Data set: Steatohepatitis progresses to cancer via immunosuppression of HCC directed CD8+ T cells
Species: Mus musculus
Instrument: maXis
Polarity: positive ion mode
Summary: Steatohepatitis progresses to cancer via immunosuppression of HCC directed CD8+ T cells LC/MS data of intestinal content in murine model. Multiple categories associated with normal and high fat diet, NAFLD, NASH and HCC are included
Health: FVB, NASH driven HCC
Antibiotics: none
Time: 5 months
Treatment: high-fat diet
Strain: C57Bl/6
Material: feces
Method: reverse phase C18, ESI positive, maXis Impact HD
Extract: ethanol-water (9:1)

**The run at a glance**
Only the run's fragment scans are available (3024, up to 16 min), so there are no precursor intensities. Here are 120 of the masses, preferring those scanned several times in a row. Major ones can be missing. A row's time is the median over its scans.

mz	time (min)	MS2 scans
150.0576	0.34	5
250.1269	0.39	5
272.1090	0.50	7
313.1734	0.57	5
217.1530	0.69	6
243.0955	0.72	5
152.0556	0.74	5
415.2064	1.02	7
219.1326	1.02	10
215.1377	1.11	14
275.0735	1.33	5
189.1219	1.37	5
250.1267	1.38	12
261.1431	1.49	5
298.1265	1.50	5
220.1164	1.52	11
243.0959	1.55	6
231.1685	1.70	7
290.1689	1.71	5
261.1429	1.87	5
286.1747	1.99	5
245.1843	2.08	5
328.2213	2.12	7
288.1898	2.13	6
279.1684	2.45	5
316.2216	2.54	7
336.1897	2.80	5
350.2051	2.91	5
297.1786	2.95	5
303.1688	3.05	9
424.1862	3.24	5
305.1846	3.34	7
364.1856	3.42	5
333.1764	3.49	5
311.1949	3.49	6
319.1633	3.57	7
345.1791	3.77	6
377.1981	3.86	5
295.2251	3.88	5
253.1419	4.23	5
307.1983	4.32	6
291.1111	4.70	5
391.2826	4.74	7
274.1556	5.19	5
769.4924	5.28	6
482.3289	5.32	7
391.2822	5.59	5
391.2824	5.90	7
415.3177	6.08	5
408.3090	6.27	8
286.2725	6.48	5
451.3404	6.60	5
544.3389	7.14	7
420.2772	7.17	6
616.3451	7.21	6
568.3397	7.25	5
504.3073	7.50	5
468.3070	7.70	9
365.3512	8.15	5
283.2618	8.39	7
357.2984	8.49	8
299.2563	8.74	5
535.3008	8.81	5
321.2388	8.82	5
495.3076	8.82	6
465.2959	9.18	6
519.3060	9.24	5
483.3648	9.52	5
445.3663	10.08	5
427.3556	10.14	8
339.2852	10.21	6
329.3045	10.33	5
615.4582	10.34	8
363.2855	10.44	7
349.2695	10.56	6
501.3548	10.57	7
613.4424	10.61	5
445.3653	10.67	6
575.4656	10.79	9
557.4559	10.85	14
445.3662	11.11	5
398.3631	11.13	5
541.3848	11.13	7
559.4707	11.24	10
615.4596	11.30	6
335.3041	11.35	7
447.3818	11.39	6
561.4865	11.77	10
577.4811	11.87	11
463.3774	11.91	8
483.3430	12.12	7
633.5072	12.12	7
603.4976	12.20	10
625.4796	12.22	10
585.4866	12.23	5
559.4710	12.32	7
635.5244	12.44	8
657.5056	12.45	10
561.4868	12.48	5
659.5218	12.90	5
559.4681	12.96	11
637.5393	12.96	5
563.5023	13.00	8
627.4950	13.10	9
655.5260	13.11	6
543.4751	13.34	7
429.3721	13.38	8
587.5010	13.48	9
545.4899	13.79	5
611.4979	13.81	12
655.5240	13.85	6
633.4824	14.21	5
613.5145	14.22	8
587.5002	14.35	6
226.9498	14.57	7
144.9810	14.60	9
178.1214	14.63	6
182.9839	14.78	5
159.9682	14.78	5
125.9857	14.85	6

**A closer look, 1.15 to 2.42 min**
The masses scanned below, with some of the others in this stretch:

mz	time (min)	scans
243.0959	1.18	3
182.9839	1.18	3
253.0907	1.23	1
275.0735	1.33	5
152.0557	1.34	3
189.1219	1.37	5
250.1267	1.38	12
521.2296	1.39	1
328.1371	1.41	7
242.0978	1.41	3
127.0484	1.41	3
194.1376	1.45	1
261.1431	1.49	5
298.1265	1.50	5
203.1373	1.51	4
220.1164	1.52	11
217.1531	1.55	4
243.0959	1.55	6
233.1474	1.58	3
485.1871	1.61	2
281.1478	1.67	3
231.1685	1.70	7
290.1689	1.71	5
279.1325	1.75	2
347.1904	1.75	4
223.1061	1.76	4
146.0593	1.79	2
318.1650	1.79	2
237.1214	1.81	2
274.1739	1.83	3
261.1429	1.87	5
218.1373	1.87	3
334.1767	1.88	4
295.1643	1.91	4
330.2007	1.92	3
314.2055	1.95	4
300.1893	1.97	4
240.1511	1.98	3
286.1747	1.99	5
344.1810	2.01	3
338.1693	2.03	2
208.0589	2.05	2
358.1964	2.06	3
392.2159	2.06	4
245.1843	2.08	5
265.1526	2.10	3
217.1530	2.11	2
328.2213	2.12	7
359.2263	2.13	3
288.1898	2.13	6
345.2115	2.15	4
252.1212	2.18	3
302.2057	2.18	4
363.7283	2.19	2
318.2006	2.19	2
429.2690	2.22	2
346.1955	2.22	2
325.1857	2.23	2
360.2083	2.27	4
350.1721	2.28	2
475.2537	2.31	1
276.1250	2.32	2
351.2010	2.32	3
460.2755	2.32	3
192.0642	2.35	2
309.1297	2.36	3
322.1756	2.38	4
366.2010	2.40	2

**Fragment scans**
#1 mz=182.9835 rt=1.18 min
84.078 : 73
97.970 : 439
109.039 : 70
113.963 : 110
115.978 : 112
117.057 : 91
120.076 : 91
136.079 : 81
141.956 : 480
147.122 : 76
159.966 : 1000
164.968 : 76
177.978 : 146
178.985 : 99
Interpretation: Reads as inorganic or metal-containing ion. Confidence 0.80.

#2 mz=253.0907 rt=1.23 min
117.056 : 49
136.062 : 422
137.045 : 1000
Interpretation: [M+H]+ of C10H12N4O4; best candidate, uncertain: Deoxyinosine, O=c1[nH]cnc2c1ncn2C1CC(O)C(CO)O1. Confidence 0.60. Likely class: Purine nucleosides.
Annotated peaks:
- m/z 137.045 C5H5N4O+
- m/z 117.056 C5H9O3+
Structure candidates for C10H12N4O4 [M+H]+, most likely first:
- 0.60 Deoxyinosine, O=c1[nH]cnc2c1ncn2C1CC(O)C(CO)O1
- 0.40 none of these

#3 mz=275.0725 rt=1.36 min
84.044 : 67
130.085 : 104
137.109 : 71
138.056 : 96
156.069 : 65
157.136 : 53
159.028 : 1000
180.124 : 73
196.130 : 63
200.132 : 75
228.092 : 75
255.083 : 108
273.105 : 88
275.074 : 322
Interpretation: [M+Na]+ of C10H12N4O4; best candidate, uncertain: Deoxyinosine, O=c1[nH]cnc2c1ncn2C1CC(O)C(CO)O1. Another ion of the same compound would help confirm this. Confidence 0.51.
Annotated peaks:
- m/z 275.074 C10H12N4NaO4+ (precursor)
- m/z 138.056 C7H8NO2+
- m/z 84.044 C4H6NO+

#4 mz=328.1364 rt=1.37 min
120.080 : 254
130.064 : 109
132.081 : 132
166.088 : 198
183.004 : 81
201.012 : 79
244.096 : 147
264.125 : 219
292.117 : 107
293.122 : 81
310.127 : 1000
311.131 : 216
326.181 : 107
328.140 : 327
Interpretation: Ion C15H22NO7+, likely [M+H]+ of C15H21NO7; structure open. Confidence 0.79.
Annotated peaks:
- m/z 328.140 C15H22NO7+ (precursor)
- m/z 310.127 C15H20NO6+
- m/z 292.117 C15H18NO5+
- m/z 244.096 C14H14NO3+
- m/z 132.081 C9H10N+
- m/z 130.064 C9H8N+
- m/z 120.080 C8H10N+

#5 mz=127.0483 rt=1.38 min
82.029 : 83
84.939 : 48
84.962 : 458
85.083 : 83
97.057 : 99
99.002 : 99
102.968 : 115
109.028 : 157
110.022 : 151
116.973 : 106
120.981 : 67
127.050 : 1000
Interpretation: Reads as inorganic or metal-containing ion. A better scan would help confirm this. Confidence 0.58.

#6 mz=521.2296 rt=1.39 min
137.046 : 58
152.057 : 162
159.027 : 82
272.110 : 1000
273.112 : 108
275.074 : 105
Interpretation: [2M+Na]+ of C10H19NO6; best candidate, uncertain: CCOC1OC(CO)C(O)C(O)C1NC(C)=O. Another ion of the same compound would help confirm this. Confidence 0.60.

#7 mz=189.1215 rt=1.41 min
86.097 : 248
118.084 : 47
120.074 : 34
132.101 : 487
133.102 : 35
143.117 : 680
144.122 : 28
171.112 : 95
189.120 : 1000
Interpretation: Level 2: Gly-Leu | C8H16N2O3 | [M+H]+ | CC(C)CC(NC(=O)CN)C(=O)O A positional isomer or stereoisomer could give the same spectrum.
Annotated peaks:
- m/z 171.112 C8H15N2O2+
- m/z 143.117 C7H15N2O+
- m/z 132.101 C6H14NO2+
- m/z 86.097 C5H12N+

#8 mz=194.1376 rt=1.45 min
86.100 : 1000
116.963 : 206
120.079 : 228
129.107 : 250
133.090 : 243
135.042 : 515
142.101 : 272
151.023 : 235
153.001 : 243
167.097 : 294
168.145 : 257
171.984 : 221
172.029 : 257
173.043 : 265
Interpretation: Formula: undetermined. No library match.

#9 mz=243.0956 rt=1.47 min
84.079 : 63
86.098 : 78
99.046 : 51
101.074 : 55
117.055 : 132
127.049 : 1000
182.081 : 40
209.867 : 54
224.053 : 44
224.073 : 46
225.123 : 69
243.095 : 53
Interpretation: Ion C10H15N2O5+, likely [M+H]+ of C10H14N2O5; structure open. Confidence 0.87.
Annotated peaks:
- m/z 243.095 C10H15N2O5+ (precursor)
- m/z 182.081 C9H12NO3+
- m/z 127.049 C5H7N2O2+
- m/z 117.055 C5H9O3+
- m/z 84.079 C5H10N+
Structure candidates for C10H14N2O5 [M+H]+, most likely first:
- 0.25 Thymidine, Cc1cn(C2CC(O)C(CO)O2)c(=O)[nH]c1=O
- 0.03 Cc1cn(C2OCC(O)C2CO)c(=O)nc1O
- 0.72 none of these

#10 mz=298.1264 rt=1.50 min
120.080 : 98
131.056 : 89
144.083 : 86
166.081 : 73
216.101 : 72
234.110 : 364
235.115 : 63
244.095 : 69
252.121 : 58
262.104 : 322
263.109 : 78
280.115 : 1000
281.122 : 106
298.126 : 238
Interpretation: Ion C14H20NO6+, likely [M+H]+ of C14H19NO6; structure open. Confidence 0.93.
Annotated peaks:
- m/z 298.126 C14H20NO6+ (precursor)
- m/z 280.115 C14H18NO5+
- m/z 252.121 C13H18NO4+
- m/z 244.095 C14H14NO3+
- m/z 234.110 C13H16NO3+
- m/z 216.101 C13H14NO2+
- m/z 120.080 C8H10N+
Structure candidates for C14H19NO6 [M+H]+, most likely first:
- 0.24 O=C(O)C(Cc1ccccc1)NCC1(O)OCC(O)C1O
- 0.19 O=C(O)C(Cc1ccccc1)NCC(=O)C(O)C(O)CO
- 0.57 none of these

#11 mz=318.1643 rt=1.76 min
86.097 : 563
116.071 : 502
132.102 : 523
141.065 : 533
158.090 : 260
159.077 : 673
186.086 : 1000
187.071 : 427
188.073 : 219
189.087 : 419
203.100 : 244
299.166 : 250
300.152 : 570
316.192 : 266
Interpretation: Ion C13H24N3O6+, likely [M+H]+ of C13H23N3O6; structure open. Confidence 0.97.
Annotated peaks:
- m/z 300.152 C13H22N3O5+
- m/z 203.100 C8H15N2O4+
- m/z 189.087 C7H13N2O4+
- m/z 187.071 C7H11N2O4+
- m/z 186.086 C7H12N3O3+
- m/z 159.077 C6H11N2O3+
- m/z 141.065 C6H9N2O2+
- m/z 132.102 C6H14NO2+
- m/z 116.071 C5H10NO2+
- m/z 86.097 C5H12N+

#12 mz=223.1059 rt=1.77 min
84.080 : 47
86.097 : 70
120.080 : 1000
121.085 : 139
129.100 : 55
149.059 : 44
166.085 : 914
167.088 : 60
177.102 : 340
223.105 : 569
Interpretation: Formula C11H14N2O3, ion [M+H]+. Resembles Glycyl-L-phenylalanine (O=C(O)C(Cc1ccccc1)NC(=O)CN) but not peak for peak; possibly an isomer.
Annotated peaks:
- m/z 223.105 C11H15N2O3+ (precursor)
- m/z 177.102 C10H13N2O+
- m/z 166.085 C9H12NO2+
- m/z 149.059 C9H9O2+
- m/z 120.080 C8H10N+

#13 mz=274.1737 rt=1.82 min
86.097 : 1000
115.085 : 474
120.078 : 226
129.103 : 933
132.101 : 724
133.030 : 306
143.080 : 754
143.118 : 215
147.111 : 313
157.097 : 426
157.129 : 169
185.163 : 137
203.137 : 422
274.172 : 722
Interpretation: Ion C12H24N3O4+, likely [M+H]+ of C12H23N3O4; structure open. Confidence 0.95.
Annotated peaks:
- m/z 274.172 C12H24N3O4+ (precursor)
- m/z 203.137 C9H19N2O3+
- m/z 185.163 C10H21N2O+
- m/z 157.097 C7H13N2O2+
- m/z 147.111 C6H15N2O2+
- m/z 143.118 C7H15N2O+
- m/z 143.080 C6H11N2O2+
- m/z 132.101 C6H14NO2+
- m/z 129.103 C6H13N2O+
- m/z 115.085 C5H11N2O+
- m/z 86.097 C5H12N+

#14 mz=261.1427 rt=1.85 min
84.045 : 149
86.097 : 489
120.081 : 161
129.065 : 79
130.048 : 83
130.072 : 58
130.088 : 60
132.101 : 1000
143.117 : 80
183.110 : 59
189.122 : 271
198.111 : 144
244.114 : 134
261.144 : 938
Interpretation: Tentative: gamma-Glutamylleucine (C11H20N2O5, [M+H]+), CC(C)CC(N=C(O)CCC(N)C(=O)O)C(=O)O, or a close isomer.
Annotated peaks:
- m/z 261.144 C11H21N2O5+ (precursor)
- m/z 198.111 C10H16NO3+
- m/z 132.101 C6H14NO2+
- m/z 130.048 C5H8NO3+
- m/z 86.097 C5H12N+
- m/z 84.045 C4H6NO+

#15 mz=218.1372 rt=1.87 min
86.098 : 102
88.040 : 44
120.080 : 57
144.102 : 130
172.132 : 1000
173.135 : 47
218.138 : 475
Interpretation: The ion is C10H20NO4+. A better scan would help confirm this. Confidence 0.97.
Annotated peaks:
- m/z 218.138 C10H20NO4+ (precursor)
- m/z 172.132 C9H18NO2+
- m/z 144.102 C7H14NO2+
- m/z 120.080 C8H10N+

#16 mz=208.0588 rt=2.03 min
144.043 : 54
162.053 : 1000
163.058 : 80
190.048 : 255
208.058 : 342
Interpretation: Ion C10H10NO4+, likely [M+H]+ of C10H9NO4; structure open. Confidence 0.98.
Annotated peaks:
- m/z 208.058 C10H10NO4+ (precursor)
- m/z 190.048 C10H8NO3+
- m/z 162.053 C9H8NO2+
- m/z 144.043 C9H6NO+
Structure candidates for C10H9NO4 [M+H]+, most likely first:
- 0.08 2-(6-hydroxy-2-oxo-1,3-dihydroindol-3-yl)acetic acid, O=C(O)CC1C(=O)Nc2cc(O)ccc21
- 0.07 2-(7-hydroxy-2-oxo-1,3-dihydroindol-3-yl)acetic acid, O=C(O)CC1C(=O)Nc2c(O)cccc21
- 0.05 2-(5-hydroxy-2-oxo-1,3-dihydroindol-3-yl)acetic acid, O=C(O)CC1C(=O)Nc2ccc(O)cc21 (in silico)
- 0.80 none of these

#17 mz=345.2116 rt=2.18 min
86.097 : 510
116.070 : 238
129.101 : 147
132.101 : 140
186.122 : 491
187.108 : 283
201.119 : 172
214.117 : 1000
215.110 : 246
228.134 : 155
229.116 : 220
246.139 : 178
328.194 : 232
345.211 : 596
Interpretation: Ion C15H29N4O5+, likely [M+H]+ of C15H28N4O5; structure open. Confidence 0.93.
Annotated peaks:
- m/z 345.211 C15H29N4O5+ (precursor)
- m/z 229.116 C10H17N2O4+
- m/z 228.134 C10H18N3O3+
- m/z 214.117 C9H16N3O3+
- m/z 187.108 C8H15N2O3+
- m/z 186.122 C8H16N3O2+
- m/z 132.101 C6H14NO2+
- m/z 129.101 C6H13N2O+
- m/z 116.070 C5H10NO2+
- m/z 86.097 C5H12N+

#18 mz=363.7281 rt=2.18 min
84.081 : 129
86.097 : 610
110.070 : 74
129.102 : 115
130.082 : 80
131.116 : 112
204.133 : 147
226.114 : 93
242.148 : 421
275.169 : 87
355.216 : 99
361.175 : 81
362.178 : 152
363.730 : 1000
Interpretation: Fragments with one fitting formula: 86.097 C5H12N+, 84.081 C5H10N+. Commonly read as 86.097 (leucine or isoleucine immonium), 84.081 (lysine or pipecolate immonium), though other structures fit. Formula: undetermined. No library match.

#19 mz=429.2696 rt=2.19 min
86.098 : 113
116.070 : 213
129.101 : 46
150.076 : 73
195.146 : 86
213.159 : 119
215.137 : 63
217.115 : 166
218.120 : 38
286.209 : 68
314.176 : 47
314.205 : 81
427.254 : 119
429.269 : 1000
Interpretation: Ion C20H37N4O6+, likely [M+H]+ of C20H36N4O6; structure open. Confidence 0.94.
Annotated peaks:
- m/z 429.269 C20H37N4O6+ (precursor)
- m/z 314.205 C15H28N3O4+
- m/z 314.176 C19H24NO3+
- m/z 286.209 C14H28N3O3+
- m/z 215.137 C10H19N2O3+
- m/z 213.159 C11H21N2O2+
- m/z 150.076 C5H12NO4+
- m/z 129.101 C6H13N2O+
- m/z 116.070 C5H10NO2+

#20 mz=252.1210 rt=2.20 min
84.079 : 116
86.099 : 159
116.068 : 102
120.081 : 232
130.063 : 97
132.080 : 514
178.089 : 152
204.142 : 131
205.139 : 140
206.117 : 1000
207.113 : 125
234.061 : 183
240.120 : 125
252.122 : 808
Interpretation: Ion C13H18NO4+, likely [M+H]+ of C13H17NO4; structure open. Confidence 0.80.
Annotated peaks:
- m/z 252.122 C13H18NO4+ (precursor)
- m/z 206.117 C12H16NO2+
- m/z 132.080 C9H10N+
- m/z 120.081 C8H10N+
- m/z 84.079 C5H10N+

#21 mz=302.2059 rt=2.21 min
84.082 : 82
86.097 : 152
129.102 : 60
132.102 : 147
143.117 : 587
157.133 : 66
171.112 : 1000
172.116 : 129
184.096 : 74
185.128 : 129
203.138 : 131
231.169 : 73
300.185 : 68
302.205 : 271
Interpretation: Ion C14H28N3O4+, likely [M+H]+ of C14H27N3O4; structure open. Confidence 0.94.
Annotated peaks:
- m/z 302.205 C14H28N3O4+ (precursor)
- m/z 231.169 C11H23N2O3+
- m/z 203.138 C9H19N2O3+
- m/z 185.128 C9H17N2O2+
- m/z 184.096 C9H14NO3+
- m/z 171.112 C8H15N2O2+
- m/z 157.133 C8H17N2O+
- m/z 143.117 C7H15N2O+
- m/z 132.102 C6H14NO2+
- m/z 129.102 C6H13N2O+
- m/z 86.097 C5H12N+
Structure candidates for C14H27N3O4 [M+H]+, most likely first:
- 0.12 Val-Ala-Ile, CCC(C)C(NC(=O)C(C)NC(=O)C(N)C(C)C)C(=O)O
- 0.09 Val-Ala-Leu, CC(C)CC(NC(=O)C(C)NC(=O)C(N)C(C)C)C(=O)O
- 0.79 none of these

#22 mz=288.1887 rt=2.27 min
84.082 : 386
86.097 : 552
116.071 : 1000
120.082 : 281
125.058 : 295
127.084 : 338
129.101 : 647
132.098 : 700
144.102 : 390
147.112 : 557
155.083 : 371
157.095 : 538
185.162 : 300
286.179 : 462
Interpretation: Ion C13H26N3O4+, likely [M+H]+ of C13H25N3O4; structure open. A better scan would help confirm this. Confidence 0.73.
Annotated peaks:
- m/z 157.095 C7H13N2O2+
- m/z 147.112 C6H15N2O2+
- m/z 144.102 C7H14NO2+
- m/z 129.101 C6H13N2O+
- m/z 116.071 C5H10NO2+
- m/z 86.097 C5H12N+
- m/z 84.082 C5H10N+
Structure candidates for C13H25N3O4 [M+H]+, most likely first:
- 0.12 Gly-Ile-Val, CCC(C)C(NC(=O)CN)C(=O)NC(C(=O)O)C(C)C
- 0.07 Val-Gly-Ile, CCC(C)C(NC(=O)CNC(=O)C(N)C(C)C)C(=O)O
- 0.04 Gly-Val-Ile, CCC(C)C(NC(=O)C(NC(=O)CN)C(C)C)C(=O)O
- 0.03 Ile-Gly-Val, CCC(C)C(N)C(=O)NCC(=O)NC(C(=O)O)C(C)C
- 0.03 Val-Gly-Leu, CC(C)CC(NC(=O)CNC(=O)C(N)C(C)C)C(=O)O
- 0.71 none of these

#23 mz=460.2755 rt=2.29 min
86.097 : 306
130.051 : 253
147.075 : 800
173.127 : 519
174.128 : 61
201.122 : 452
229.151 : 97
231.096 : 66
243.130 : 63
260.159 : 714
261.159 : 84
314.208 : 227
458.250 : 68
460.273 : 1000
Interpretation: Ion C20H38N5O7+, likely [M+H]+ of C20H37N5O7; structure open. Confidence 0.95.
Annotated peaks:
- m/z 460.273 C20H38N5O7+ (precursor)
- m/z 314.208 C15H28N3O4+
- m/z 260.159 C11H22N3O4+
- m/z 243.130 C6H19N4O6+
- m/z 231.096 C9H15N2O5+
- m/z 201.122 C9H17N2O3+
- m/z 173.127 C8H17N2O2+
- m/z 147.075 C5H11N2O3+
- m/z 130.051 C5H8NO3+
- m/z 86.097 C5H12N+

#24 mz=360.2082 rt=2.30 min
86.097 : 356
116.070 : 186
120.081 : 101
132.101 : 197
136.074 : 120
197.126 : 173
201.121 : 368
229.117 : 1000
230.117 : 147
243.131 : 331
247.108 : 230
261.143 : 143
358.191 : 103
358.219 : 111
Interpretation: Fragments with one fitting formula: 120.081 C8H10N+, 116.070 C5H10NO2+, 86.097 C5H12N+. Commonly read as 86.097 (leucine or isoleucine immonium), though other structures fit. Formula: undetermined. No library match.

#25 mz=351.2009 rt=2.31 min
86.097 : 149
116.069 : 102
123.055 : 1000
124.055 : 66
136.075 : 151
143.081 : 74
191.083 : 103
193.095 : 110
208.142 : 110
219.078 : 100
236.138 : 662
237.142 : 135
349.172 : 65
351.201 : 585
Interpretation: Tentative composition C17H27N4O4+. Confidence 0.54.
Annotated peaks:
- m/z 351.201 C17H27N4O4+ (precursor)
- m/z 236.138 C12H18N3O2+
- m/z 208.142 C11H18N3O+
- m/z 193.095 C10H13N2O2+
- m/z 191.083 C15H11+
- m/z 143.081 C6H11N2O2+
- m/z 136.075 C8H10NO+
- m/z 123.055 C6H7N2O+
- m/z 86.097 C5H12N+

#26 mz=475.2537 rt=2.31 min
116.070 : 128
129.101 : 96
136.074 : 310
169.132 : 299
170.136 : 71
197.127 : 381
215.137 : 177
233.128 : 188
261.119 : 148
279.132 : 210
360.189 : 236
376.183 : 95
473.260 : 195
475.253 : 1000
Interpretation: Ion C24H35N4O6+, likely [M+H]+ of C24H34N4O6; structure open. A better scan would help confirm this. Confidence 0.92.
Annotated peaks:
- m/z 475.253 C24H35N4O6+ (precursor)
- m/z 376.183 C19H26N3O5+
- m/z 360.189 C19H26N3O4+
- m/z 279.132 C14H19N2O4+
- m/z 261.119 C9H17N4O5+
- m/z 233.128 C13H17N2O2+
- m/z 215.137 C10H19N2O3+
- m/z 197.127 C10H17N2O2+
- m/z 169.132 C9H17N2O+
- m/z 136.074 C8H10NO+
- m/z 129.101 C6H13N2O+
- m/z 116.070 C5H10NO2+
Structure candidates for C24H34N4O6 [M+H]+, most likely first:
- 0.11 CC(C)C(N)C(=O)N1CCCC1C(=O)NC(Cc1ccc(O)cc1)C(=O)N1CCCC1C(=O)O (in silico)
- 0.89 none of these

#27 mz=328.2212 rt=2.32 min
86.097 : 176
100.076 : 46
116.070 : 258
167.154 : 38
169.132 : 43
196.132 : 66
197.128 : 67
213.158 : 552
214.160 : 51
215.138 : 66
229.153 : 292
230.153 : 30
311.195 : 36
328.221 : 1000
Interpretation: Ion C16H30N3O4+, likely [M+H]+ of C16H29N3O4; structure open. Confidence 0.99.
Annotated peaks:
- m/z 328.221 C16H30N3O4+ (precursor)
- m/z 311.195 C16H27N2O4+
- m/z 229.153 C11H21N2O3+
- m/z 215.138 C10H19N2O3+
- m/z 213.158 C11H21N2O2+
- m/z 197.128 C10H17N2O2+
- m/z 196.132 C11H18NO2+
- m/z 169.132 C9H17N2O+
- m/z 167.154 C10H19N2+
- m/z 116.070 C5H10NO2+
- m/z 100.076 C5H10NO+
- m/z 86.097 C5H12N+
Structure candidates for C16H29N3O4 [M+H]+, most likely first:
- 0.06 Leu-Val-Pro, CC(C)CC(N)C(=O)NC(C(=O)N1CCCC1C(=O)O)C(C)C
- 0.04 Ile-Val-Pro, CCC(C)C(N)C(=O)NC(C(=O)N1CCCC1C(=O)O)C(C)C
- 0.03 Val-Leu-Pro, CC(C)CC(NC(=O)C(N)C(C)C)C(=O)N1CCCC1C(=O)O
- 0.87 none of these

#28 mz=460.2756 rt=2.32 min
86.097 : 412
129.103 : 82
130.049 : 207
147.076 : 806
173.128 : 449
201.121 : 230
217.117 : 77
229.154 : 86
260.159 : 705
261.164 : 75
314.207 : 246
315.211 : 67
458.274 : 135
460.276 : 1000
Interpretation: Ion C20H38N5O7+, likely [M+H]+ of C20H37N5O7; structure open. Confidence 0.94.
Annotated peaks:
- m/z 460.276 C20H38N5O7+ (precursor)
- m/z 314.207 C15H28N3O4+
- m/z 260.159 C11H22N3O4+
- m/z 229.154 C11H21N2O3+
- m/z 217.117 C9H17N2O4+
- m/z 173.128 C8H17N2O2+
- m/z 147.076 C5H11N2O3+
- m/z 130.049 C5H8NO3+
- m/z 86.097 C5H12N+

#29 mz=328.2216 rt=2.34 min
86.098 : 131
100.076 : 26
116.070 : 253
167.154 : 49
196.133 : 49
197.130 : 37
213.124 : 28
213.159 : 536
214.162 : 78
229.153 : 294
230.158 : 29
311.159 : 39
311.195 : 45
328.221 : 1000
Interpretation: Ion C16H30N3O4+, likely [M+H]+ of C16H29N3O4; structure open. Confidence 0.96. Likely class: Carboxylic acids and derivatives.
Annotated peaks:
- m/z 328.221 C16H30N3O4+ (precursor)
- m/z 311.195 C16H27N2O4+
- m/z 229.153 C11H21N2O3+
- m/z 213.159 C11H21N2O2+
- m/z 213.124 C10H17N2O3+
- m/z 197.130 C15H17+
- m/z 196.133 C11H18NO2+
- m/z 167.154 C10H19N2+
- m/z 116.070 C5H10NO2+
- m/z 100.076 C5H10NO+
Structure candidates for C16H29N3O4 [M+H]+, most likely first:
- 0.15 Val-Leu-Pro, CC(C)CC(NC(=O)C(N)C(C)C)C(=O)N1CCCC1C(=O)O
- 0.10 Val-Ile-Pro, CCC(C)C(NC(=O)C(N)C(C)C)C(=O)N1CCCC1C(=O)O
- 0.05 Ile-Val-Pro, CCC(C)C(N)C(=O)NC(C(=O)N1CCCC1C(=O)O)C(C)C
- 0.05 Leu-Val-Pro, CC(C)CC(N)C(=O)NC(C(=O)N1CCCC1C(=O)O)C(C)C
- 0.65 none of these

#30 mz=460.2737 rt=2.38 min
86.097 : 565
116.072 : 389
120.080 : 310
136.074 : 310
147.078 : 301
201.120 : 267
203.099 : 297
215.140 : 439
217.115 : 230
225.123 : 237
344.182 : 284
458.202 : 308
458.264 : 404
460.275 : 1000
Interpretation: Ion C20H38N5O7+, likely [M+H]+ of C20H37N5O7; structure open. A better scan would help confirm this. Confidence 0.92.
Annotated peaks:
- m/z 460.275 C20H38N5O7+ (precursor)
- m/z 344.182 C15H26N3O6+
- m/z 225.123 C11H17N2O3+
- m/z 136.074 C8H10NO+
- m/z 120.080 C8H10N+
- m/z 116.072 C5H10NO2+
- m/z 86.097 C5H12N+

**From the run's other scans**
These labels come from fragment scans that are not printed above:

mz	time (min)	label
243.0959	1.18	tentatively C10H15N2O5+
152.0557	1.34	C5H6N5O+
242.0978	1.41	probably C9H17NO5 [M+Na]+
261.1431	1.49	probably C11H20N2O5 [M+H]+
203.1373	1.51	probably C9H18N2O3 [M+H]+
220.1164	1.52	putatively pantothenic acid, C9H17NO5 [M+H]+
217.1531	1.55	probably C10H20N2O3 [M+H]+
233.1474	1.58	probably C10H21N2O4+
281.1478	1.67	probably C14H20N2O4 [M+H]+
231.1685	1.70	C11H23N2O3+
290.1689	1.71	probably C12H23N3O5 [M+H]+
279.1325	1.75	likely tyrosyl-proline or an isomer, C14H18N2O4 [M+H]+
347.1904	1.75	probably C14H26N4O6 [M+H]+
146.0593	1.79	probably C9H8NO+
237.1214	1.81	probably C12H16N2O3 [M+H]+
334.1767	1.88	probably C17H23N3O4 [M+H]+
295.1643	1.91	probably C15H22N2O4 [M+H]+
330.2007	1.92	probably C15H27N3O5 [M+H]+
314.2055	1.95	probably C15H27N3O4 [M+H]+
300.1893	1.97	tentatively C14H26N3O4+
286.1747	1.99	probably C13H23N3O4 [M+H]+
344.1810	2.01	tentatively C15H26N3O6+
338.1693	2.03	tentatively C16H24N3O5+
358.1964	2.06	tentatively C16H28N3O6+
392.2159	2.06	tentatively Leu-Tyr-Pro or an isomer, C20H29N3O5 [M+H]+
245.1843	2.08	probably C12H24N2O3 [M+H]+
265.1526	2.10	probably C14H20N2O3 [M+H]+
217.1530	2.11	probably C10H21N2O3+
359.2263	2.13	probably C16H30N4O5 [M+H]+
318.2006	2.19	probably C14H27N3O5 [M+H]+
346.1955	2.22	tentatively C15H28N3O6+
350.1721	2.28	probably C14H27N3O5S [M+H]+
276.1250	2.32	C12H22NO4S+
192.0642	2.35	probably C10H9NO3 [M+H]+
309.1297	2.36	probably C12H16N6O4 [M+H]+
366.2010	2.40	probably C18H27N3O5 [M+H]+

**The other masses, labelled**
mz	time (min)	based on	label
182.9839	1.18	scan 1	probably an inorganic or metal-containing ion
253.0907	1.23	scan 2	tentatively Deoxyinosine, C10H12N4O4 [M+H]+
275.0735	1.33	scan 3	tentatively Deoxyinosine, C10H12N4O4 [M+Na]+
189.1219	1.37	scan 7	putatively Gly-Leu or an isomer, C8H16N2O3 [M+H]+
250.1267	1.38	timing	probably [M+H]+ of the molecule that gives 521.2296 (tentatively CCOC1OC(CO)C(O)C(O)C1NC(C)=O)
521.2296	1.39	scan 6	tentatively CCOC1OC(CO)C(O)C(O)C1NC(C)=O, C10H19NO6 [2M+Na]+
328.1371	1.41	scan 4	probably C15H21NO7 [M+H]+
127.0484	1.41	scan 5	probably an inorganic or metal-containing ion
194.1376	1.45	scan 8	unassigned
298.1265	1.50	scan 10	probably C14H19NO6 [M+H]+
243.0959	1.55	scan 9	probably C10H14N2O5 [M+H]+
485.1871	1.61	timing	probably [2M+H]+ of the molecule that gives 243.0959 (C10H14N2O5)
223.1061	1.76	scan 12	tentatively Glycyl-L-phenylalanine or an isomer, C11H14N2O3 [M+H]+
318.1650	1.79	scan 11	probably C13H23N3O6 [M+H]+
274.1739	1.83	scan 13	probably C12H23N3O4 [M+H]+
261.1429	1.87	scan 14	tentatively gamma-Glutamylleucine or an isomer, C11H20N2O5 [M+H]+
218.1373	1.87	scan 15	probably C10H20NO4+
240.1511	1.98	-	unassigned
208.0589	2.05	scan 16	probably C10H9NO4 [M+H]+
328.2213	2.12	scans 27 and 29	probably C16H29N3O4 [M+H]+
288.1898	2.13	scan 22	probably C13H25N3O4 [M+H]+
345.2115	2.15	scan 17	probably C15H28N4O5 [M+H]+
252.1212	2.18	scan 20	probably C13H17NO4 [M+H]+
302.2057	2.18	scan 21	probably C14H27N3O4 [M+H]+
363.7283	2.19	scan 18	unassigned
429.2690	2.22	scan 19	probably C20H36N4O6 [M+H]+
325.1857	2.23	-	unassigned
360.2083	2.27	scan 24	unassigned
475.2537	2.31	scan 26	probably C24H34N4O6 [M+H]+
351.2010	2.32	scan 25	tentatively C17H27N4O4+
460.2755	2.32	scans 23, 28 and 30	probably C20H37N5O7 [M+H]+
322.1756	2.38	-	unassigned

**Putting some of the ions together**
- At 1.39 min, 2 masses probably come from one molecule, tentatively CCOC1OC(CO)C(O)C(O)C1NC(C)=O (C10H19NO6): 521.2296 [2M+Na]+ and 250.1267 [M+H]+.
- At 1.55 min, 2 masses probably come from one molecule, C10H14N2O5: 243.0959 [M+H]+ and 485.1871 [2M+H]+.